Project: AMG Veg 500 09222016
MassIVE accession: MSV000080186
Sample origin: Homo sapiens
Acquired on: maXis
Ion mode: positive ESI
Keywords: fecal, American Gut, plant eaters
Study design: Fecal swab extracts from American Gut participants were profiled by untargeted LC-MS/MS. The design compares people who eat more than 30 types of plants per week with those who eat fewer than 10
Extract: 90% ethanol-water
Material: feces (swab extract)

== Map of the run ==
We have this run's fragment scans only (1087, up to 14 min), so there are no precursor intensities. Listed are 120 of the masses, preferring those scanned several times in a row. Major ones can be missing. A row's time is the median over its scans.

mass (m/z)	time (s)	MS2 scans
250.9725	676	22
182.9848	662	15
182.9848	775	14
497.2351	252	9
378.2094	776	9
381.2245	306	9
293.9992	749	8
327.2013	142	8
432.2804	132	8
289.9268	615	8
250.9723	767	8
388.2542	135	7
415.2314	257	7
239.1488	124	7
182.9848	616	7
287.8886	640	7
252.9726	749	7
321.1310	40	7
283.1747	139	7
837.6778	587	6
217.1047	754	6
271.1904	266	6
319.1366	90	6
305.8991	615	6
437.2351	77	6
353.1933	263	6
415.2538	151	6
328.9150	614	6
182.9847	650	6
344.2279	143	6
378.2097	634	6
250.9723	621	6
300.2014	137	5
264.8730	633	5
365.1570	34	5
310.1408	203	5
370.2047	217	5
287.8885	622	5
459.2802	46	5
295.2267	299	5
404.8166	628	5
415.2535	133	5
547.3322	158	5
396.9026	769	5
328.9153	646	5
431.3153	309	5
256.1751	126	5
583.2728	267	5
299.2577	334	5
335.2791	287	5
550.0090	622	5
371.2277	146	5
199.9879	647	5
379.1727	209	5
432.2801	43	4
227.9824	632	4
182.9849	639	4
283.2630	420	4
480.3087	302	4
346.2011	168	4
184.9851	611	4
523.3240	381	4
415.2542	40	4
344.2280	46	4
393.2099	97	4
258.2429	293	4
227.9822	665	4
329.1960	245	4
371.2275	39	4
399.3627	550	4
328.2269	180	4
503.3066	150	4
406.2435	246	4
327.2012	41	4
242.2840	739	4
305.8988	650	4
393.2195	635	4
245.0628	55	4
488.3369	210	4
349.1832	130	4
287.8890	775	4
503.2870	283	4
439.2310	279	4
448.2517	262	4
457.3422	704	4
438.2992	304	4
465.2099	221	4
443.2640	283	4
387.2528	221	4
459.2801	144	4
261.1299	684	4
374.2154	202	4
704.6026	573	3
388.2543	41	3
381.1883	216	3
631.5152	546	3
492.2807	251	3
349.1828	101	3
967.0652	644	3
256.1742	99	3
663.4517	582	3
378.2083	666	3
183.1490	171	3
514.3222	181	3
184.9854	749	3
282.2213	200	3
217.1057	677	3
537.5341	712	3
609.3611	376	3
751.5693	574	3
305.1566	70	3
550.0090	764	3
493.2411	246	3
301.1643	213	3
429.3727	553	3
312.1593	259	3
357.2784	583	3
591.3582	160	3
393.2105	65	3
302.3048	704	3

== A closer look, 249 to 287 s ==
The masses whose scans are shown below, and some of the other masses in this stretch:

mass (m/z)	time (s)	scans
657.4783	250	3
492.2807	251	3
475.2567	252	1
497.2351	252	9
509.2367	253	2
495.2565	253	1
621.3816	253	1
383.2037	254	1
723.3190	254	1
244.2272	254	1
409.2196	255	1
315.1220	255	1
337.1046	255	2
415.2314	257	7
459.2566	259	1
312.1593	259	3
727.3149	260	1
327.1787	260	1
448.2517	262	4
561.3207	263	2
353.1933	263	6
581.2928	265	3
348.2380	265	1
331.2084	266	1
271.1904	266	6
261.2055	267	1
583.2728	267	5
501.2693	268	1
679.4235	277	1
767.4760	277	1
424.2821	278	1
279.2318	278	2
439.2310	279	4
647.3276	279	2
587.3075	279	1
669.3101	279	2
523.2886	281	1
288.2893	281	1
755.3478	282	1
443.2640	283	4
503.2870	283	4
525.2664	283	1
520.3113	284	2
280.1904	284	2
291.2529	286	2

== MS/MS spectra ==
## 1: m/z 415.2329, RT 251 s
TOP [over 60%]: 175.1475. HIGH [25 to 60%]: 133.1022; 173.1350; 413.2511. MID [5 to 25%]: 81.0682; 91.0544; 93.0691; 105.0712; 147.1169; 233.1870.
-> Best ion formula, uncertain: C21H35O8+. This scan alone may not settle the call.

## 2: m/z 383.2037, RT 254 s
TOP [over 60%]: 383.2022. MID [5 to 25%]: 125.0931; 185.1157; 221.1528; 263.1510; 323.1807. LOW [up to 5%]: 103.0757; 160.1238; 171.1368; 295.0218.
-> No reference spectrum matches. No formula scored well. Mass differences fit C2H4O2 to 323.1807. By mass alone: 171.1368 C10H19O2+.

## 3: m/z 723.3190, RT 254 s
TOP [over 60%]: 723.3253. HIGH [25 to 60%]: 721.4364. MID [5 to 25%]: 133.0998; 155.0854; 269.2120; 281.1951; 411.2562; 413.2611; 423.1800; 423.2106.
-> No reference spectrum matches. No formula scored well.

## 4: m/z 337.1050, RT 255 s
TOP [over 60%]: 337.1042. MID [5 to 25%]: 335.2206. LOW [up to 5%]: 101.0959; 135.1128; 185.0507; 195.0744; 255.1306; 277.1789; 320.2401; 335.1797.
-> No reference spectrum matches. No formula scored well. By mass alone: 101.0959 C6H13O+.

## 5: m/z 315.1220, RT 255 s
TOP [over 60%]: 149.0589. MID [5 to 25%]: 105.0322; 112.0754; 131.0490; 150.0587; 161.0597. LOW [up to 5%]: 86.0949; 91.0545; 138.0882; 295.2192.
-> Tentatively Diethylene glycol dibenzoate, O=C(OCCOCCOC(=O)c1ccccc1)c1ccccc1 or a related isomer (C18H18O5, [M+H]+). This scan alone may not settle the call.
Peaks: 161.0597 C10H9O2+ (C8H10O3 lost); 149.0589 C9H9O2+ (C9H10O3 lost); 131.0490 C9H7O+ (C9H12O4 lost); 105.0322 C7H5O+; 91.0545 C7H7+
Possible structures for C18H18O5 [M+H]+ (probability): Diethylene glycol dibenzoate, O=C(OCCOCCOC(=O)c1ccccc1)c1ccccc1: 0.32; not listed: 0.68

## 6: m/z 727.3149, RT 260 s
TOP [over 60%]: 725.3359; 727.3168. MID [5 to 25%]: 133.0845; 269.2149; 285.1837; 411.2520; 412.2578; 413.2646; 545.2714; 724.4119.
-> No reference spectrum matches. No formula scored well.

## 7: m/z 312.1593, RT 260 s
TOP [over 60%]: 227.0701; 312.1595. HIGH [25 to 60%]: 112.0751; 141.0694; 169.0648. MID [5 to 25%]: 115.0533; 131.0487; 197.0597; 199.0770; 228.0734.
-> Likely formula C19H21NO3 ([M+H]+, ion C19H22NO3+). Likely class: Benzodioxoles. This scan alone may not settle the call.
Peaks: 312.1595 precursor; 169.0648 C12H9O+ (C7H13NO2 lost); 141.0694 C11H9+ (C8H13NO3 lost); 131.0487 C9H7O+ (C10H15NO2 lost); 115.0533 C9H7+ (C10H15NO3 lost); 112.0751 C6H10NO+
Possible structures for C19H21NO3 [M+H]+ (probability): Piperettine, O=C(C=CC=CC=Cc1ccc2c(c1)OCO2)N1CCCCC1: 0.47; not listed: 0.53

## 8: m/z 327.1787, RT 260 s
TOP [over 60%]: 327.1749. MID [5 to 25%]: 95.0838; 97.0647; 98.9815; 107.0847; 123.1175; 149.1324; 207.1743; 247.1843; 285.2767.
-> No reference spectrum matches. No formula scored well. By mass alone: 107.0847 C8H11+, 97.0647 C6H9O+.

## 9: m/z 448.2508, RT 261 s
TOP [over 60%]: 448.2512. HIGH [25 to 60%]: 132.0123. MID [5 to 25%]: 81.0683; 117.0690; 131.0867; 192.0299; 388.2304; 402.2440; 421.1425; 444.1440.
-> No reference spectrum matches. No formula scored well. Mass differences fit CH2O2 to 402.2440. By mass alone: 117.0690 C9H9+.

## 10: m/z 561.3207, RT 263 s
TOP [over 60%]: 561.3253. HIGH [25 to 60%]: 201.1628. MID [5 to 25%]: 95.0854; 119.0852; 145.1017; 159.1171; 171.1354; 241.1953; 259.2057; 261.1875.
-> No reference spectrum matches. No formula scored well. By mass alone: 119.0852 C9H11+, 95.0854 C7H11+.

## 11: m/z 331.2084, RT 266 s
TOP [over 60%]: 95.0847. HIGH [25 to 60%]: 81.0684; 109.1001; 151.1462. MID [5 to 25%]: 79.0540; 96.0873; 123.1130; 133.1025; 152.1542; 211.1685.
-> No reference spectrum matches. No formula scored well. By mass alone: 109.1001 C8H13+, 95.0847 C7H11+, 79.0540 C6H7+.

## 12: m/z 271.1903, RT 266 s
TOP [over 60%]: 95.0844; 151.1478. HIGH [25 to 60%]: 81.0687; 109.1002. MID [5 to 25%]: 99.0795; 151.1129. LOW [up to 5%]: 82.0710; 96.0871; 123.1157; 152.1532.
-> Likely formula C15H26O4 ([M+H]+, ion C15H27O4+).
Peaks: 151.1478 C11H19+ (C4H8O4 lost); 109.1002 C8H13+ (C7H14O4 lost); 99.0795 C6H11O+ (C9H16O3 lost); 95.0844 C7H11+ (C8H16O4 lost); 81.0687 C6H9+ (C9H18O4 lost)
Possible structures for C15H26O4 [M+H]+ (probability): [(Z)-2-acetyloxyundec-5-enyl] acetate, CCCCCC=CCCC(COC(C)=O)OC(C)=O: 0.08; CC(=O)OCCC1C(C)(C)CCCC1(C)OC(C)=O: 0.04; CCCCCC=CCC(CCOC(C)=O)OC(C)=O (in silico): 0.03; not listed: 0.85

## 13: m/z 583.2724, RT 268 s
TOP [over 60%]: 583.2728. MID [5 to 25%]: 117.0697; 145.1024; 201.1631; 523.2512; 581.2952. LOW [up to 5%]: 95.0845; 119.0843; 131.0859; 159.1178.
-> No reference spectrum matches. No formula scored well. By mass alone: 119.0843 C9H11+, 117.0697 C9H9+, 95.0845 C7H11+.

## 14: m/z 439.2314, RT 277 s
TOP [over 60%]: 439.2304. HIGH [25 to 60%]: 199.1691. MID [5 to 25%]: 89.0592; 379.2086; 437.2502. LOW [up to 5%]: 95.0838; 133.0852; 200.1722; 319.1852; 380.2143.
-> Likely formula C21H36O8 ([M+Na]+, ion C21H36NaO8+). Likely class: Carboxylic acids and derivatives.
Peaks: 439.2304 precursor; 319.1852 C17H28NaO4+ (C4H8O4 lost); 199.1691 C12H23O2+; 133.0852 C6H13O3+; 89.0592 C4H9O2+
Possible structures for C21H36O8 [M+Na]+ (probability): [(2S,3S,4R)-2,3,4-triacetyloxytridecyl] acetate, CCCCCCCCCC(OC(C)=O)C(OC(C)=O)C(COC(C)=O)OC(C)=O: 0.16; [7-acetyloxy-4,4-bis(3-acetyloxypropyl)heptyl] acetate, CC(=O)OCCCC(CCCOC(C)=O)(CCCOC(C)=O)CCCOC(C)=O: 0.09; not listed: 0.75

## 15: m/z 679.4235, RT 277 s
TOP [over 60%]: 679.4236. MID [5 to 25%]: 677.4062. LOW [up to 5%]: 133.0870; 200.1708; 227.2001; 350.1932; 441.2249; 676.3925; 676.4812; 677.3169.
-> Best ion formula, uncertain: C32H64NaO13+. Another ion of the same compound would help confirm this.

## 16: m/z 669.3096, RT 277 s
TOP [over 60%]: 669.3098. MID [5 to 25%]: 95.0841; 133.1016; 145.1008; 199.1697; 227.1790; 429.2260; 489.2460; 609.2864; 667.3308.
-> Best ion formula, uncertain: C31H50NaO14+. This scan alone may not settle the call.
Peaks: 669.3098 precursor; 227.1790 C17H23+; 145.1008 C11H13+; 95.0841 C7H11+

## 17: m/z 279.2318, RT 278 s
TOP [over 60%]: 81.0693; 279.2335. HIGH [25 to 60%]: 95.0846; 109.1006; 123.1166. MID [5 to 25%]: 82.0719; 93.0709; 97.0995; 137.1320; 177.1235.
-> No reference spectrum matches. Tentative formulas, best first: C18H31O2+ 0.77. Under C18H31O2+: assigned ions: 137.1320 C10H17+, 123.1166 C9H15+, 109.1006 C8H13+, 95.0846 C7H11+, 81.0693 C6H9+.

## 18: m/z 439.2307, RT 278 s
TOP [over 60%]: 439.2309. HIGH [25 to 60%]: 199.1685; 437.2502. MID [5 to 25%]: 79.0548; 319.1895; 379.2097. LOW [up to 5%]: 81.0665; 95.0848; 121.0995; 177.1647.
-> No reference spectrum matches. No formula scored well. By mass alone: 95.0848 C7H11+.

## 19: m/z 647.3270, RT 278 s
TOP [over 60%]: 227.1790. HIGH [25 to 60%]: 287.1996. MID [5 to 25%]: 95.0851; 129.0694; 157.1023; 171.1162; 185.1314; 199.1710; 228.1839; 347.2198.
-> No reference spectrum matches. Tentative formulas, best first: C31H51O14+ 0.43. By mass alone: 171.1162 C13H15+, 129.0694 C10H9+, 95.0851 C7H11+.

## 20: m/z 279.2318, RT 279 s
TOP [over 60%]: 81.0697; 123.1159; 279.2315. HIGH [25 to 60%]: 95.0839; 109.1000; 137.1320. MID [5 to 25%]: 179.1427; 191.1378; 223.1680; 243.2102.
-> Composition C18H31O2+; not identified further. Likely class: Fatty Acyls.
Peaks: 279.2315 precursor; 243.2102 C18H27+ (2 H2O lost); 223.1680 C14H23O2+ (C4H8 lost); 179.1427 C12H19O+ (C6H12O lost); 137.1320 C10H17+ (C8H14O2 lost); 123.1159 C9H15+ (C9H16O2 lost); 109.1000 C8H13+ (C10H18O2 lost); 81.0697 C6H9+ (C12H22O2 lost)

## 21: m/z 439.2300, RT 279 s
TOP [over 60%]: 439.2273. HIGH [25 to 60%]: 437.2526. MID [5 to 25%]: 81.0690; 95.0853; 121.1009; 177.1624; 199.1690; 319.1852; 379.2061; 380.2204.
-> Best ion formula, uncertain: C21H36NaO8+.
Peaks: 439.2273 precursor; 379.2061 C19H32NaO6+ (C2H4O2 lost); 319.1852 C17H28NaO4+ (C4H8O4 lost); 199.1690 C12H23O2+; 177.1624 C13H21+; 121.1009 C9H13+; 95.0853 C7H11+; 81.0690 C6H9+

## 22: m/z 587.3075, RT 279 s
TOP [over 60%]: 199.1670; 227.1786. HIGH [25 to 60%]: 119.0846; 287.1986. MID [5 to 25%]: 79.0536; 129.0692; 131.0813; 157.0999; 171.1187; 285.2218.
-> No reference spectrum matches. No formula scored well. By mass alone: 157.0999 C12H13+, 131.0813 C5H11N2O2+, 129.0692 C10H9+, 119.0846 C9H11+, 79.0536 C6H7+.

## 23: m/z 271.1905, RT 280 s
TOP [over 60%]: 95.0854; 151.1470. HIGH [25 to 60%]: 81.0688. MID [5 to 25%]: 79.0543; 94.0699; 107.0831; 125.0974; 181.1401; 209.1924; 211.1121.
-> Composition C15H27O4+; not identified further.
Peaks: 151.1470 C11H19+ (C4H8O4 lost); 95.0854 C7H11+ (C8H16O4 lost); 81.0688 C6H9+ (C9H18O4 lost); 79.0543 C6H7+ (C9H20O4 lost)

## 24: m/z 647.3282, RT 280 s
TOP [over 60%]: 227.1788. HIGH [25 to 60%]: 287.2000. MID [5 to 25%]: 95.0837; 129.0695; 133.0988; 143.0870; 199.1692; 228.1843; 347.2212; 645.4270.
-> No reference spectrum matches. No formula scored well. By mass alone: 129.0695 C10H9+.

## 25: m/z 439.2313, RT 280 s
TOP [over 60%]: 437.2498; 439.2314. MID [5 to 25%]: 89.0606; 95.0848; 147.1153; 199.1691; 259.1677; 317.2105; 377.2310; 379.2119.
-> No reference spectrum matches. No formula scored well. Mass differences fit C6H12O6 to 259.1677. By mass alone: 95.0848 C7H11+.

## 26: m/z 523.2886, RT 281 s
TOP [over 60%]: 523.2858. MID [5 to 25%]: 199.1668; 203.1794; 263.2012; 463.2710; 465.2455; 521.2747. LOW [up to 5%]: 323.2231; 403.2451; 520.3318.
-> Best ion formula, uncertain: C26H44NaO9+. This scan alone may not settle the call.

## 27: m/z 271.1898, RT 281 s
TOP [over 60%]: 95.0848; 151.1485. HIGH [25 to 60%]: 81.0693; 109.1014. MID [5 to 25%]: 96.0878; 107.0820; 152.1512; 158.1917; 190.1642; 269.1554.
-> Composition C15H27O4+; not identified further. This scan alone may not settle the call.
Peaks: 109.1014 C8H13+ (C7H14O4 lost); 95.0848 C7H11+ (C8H16O4 lost); 81.0693 C6H9+ (C9H18O4 lost)

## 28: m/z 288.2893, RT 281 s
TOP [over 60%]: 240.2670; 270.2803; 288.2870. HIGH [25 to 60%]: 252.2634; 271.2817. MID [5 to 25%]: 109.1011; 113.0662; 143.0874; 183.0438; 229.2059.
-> Likely formula C17H37NO2 ([M+H]+, ion C17H38NO2+).

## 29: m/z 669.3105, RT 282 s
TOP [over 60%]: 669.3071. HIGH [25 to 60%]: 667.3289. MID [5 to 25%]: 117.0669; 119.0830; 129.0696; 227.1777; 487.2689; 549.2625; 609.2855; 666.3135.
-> Best ion formula, uncertain: C31H50NaO14+. This scan alone may not settle the call.

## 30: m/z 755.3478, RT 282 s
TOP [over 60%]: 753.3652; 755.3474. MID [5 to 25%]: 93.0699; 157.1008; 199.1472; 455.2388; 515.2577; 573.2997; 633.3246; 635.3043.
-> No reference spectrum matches. No formula scored well. By mass alone: 157.1008 C12H13+, 93.0699 C7H9+.

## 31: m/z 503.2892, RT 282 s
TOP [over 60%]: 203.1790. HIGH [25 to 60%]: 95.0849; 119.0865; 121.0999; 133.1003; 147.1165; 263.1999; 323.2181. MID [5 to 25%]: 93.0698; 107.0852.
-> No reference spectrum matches. No formula scored well. By mass alone: 147.1165 C11H15+, 133.1003 C10H13+, 121.0999 C9H13+, 107.0852 C8H11+, 95.0849 C7H11+, 93.0698 C7H9+.

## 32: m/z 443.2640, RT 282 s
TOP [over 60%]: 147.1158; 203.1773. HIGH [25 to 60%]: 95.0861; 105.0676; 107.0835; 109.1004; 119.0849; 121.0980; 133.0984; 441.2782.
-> Composition C23H39O8+; not identified further. This scan alone may not settle the call.

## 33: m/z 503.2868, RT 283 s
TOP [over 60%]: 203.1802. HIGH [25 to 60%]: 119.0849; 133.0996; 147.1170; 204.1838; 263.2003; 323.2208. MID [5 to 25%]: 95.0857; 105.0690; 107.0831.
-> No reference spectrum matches. No formula scored well. Mass differences fit C6H12O6 to 323.2208. By mass alone: 119.0849 C9H11+, 105.0690 C8H9+, 95.0857 C7H11+.

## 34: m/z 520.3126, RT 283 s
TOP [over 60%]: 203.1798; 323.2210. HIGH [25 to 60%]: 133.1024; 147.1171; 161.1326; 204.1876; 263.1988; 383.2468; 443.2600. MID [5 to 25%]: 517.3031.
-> Composition C25H46NO10+; not identified further. This scan alone may not settle the call.

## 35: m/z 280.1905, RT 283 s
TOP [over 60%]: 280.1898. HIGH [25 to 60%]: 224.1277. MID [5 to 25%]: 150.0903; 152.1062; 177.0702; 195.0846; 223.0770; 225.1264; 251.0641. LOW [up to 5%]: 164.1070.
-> Likely formula C16H25NO3 ([M+H]+, ion C16H26NO3+).
Peaks: 280.1898 precursor; 224.1277 C12H18NO3+ (C4H8 lost); 164.1070 C10H14NO+ (C6H12O2 lost); 152.1062 C9H14NO+ (C7H12O2 lost); 150.0903 C9H12NO+ (C7H14O2 lost)
Possible structures for C16H25NO3 [M+H]+ (probability): Axomadol, COc1cccc(C2(O)CC(O)CCC2CN(C)C)c1: 0.14; not listed: 0.86

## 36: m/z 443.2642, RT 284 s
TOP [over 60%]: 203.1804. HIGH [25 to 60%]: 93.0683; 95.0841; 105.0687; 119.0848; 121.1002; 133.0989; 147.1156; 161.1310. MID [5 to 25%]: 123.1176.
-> Likely formula C23H38O8 ([M+H]+, ion C23H39O8+). This scan alone may not settle the call.
Peaks: 161.1310 C12H17+; 147.1156 C11H15+; 121.1002 C9H13+; 119.0848 C9H11+; 105.0687 C8H9+; 95.0841 C7H11+

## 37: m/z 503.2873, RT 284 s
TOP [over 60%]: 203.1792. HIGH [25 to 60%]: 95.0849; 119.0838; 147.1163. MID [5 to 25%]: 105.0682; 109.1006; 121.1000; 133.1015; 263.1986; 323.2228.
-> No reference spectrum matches. No formula scored well. Mass differences fit C6H12O6 to 323.2228. By mass alone: 147.1163 C11H15+, 121.1000 C9H13+, 109.1006 C8H13+, 95.0849 C7H11+.

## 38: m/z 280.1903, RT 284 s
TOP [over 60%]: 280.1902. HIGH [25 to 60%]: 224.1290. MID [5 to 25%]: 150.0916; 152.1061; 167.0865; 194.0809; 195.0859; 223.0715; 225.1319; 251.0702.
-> Likely formula C16H25NO3 ([M+H]+, ion C16H26NO3+).

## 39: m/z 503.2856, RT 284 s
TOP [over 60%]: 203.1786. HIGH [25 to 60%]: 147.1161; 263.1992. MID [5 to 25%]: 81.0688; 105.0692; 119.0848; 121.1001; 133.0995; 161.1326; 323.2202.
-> Best ion formula, uncertain: C25H43O10+. Another ion of the same compound would help confirm this.
Peaks: 323.2202 C19H31O4+ (C6H12O6 lost); 263.1992 C17H27O2+; 203.1786 C15H23+; 161.1326 C12H17+; 147.1161 C11H15+; 133.0995 C10H13+; 121.1001 C9H13+; 119.0848 C9H11+; 105.0692 C8H9+; 81.0688 C6H9+

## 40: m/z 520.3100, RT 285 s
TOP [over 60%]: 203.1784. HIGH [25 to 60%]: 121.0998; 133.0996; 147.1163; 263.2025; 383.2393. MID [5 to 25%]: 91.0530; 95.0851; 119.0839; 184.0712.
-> Likely formula C25H42O10 ([M+NH4]+, ion C25H46NO10+).
Peaks: 203.1784 C15H23+; 147.1163 C11H15+; 133.0996 C10H13+; 121.0998 C9H13+; 95.0851 C7H11+; 91.0530 C7H7+

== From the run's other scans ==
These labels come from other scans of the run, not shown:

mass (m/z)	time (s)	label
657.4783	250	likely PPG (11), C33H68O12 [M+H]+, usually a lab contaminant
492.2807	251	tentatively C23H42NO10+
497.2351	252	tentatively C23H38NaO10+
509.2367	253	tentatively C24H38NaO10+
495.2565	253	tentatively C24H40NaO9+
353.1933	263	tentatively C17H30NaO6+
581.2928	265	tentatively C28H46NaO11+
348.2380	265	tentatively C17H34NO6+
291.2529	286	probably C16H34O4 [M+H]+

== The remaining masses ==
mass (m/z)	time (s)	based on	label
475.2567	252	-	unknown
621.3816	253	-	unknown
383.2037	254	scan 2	unknown
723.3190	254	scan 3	unknown
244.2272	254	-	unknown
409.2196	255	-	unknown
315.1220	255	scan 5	tentatively Diethylene glycol dibenzoate or an isomer, C18H18O5 [M+H]+, usually a lab contaminant
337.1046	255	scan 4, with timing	probably [M+Na]+ of the molecule that gives 315.1220 (tentatively Diethylene glycol dibenzoate or an isomer), usually a lab contaminant
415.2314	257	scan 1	tentatively C21H35O8+
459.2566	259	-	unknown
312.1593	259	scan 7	probably C19H21NO3 [M+H]+
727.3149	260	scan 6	unknown
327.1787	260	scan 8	unknown
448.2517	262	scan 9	unknown
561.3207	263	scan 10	unknown
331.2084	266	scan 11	unknown
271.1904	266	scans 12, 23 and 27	probably C15H26O4 [M+H]+
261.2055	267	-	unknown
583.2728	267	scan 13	unknown
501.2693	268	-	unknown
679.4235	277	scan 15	tentatively C32H64NaO13+
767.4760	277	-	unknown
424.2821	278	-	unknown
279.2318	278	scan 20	C18H31O2+
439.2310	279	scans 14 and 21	probably C21H36O8 [M+Na]+
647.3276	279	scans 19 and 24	unknown
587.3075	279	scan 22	unknown
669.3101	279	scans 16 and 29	tentatively C31H50NaO14+
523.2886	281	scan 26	tentatively C26H44NaO9+
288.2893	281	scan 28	probably C17H37NO2 [M+H]+
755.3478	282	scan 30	unknown
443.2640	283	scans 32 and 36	probably C23H38O8 [M+H]+
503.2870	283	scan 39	tentatively C25H43O10+
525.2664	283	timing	probably [M+Na]+ of the molecule that gives 520.3113 (C25H42O10)
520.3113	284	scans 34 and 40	probably C25H42O10 [M+NH4]+
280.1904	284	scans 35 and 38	probably C16H25NO3 [M+H]+

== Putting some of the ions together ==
- At 255 s, 2 masses probably come from one molecule, tentatively Diethylene glycol dibenzoate or an isomer (C18H18O5), usually a lab contaminant: 315.1220 [M+H]+ and 337.1046 [M+Na]+.
- At 284 s, 2 masses probably come from one molecule, C25H42O10: 520.3113 [M+NH4]+ and 525.2664 [M+Na]+.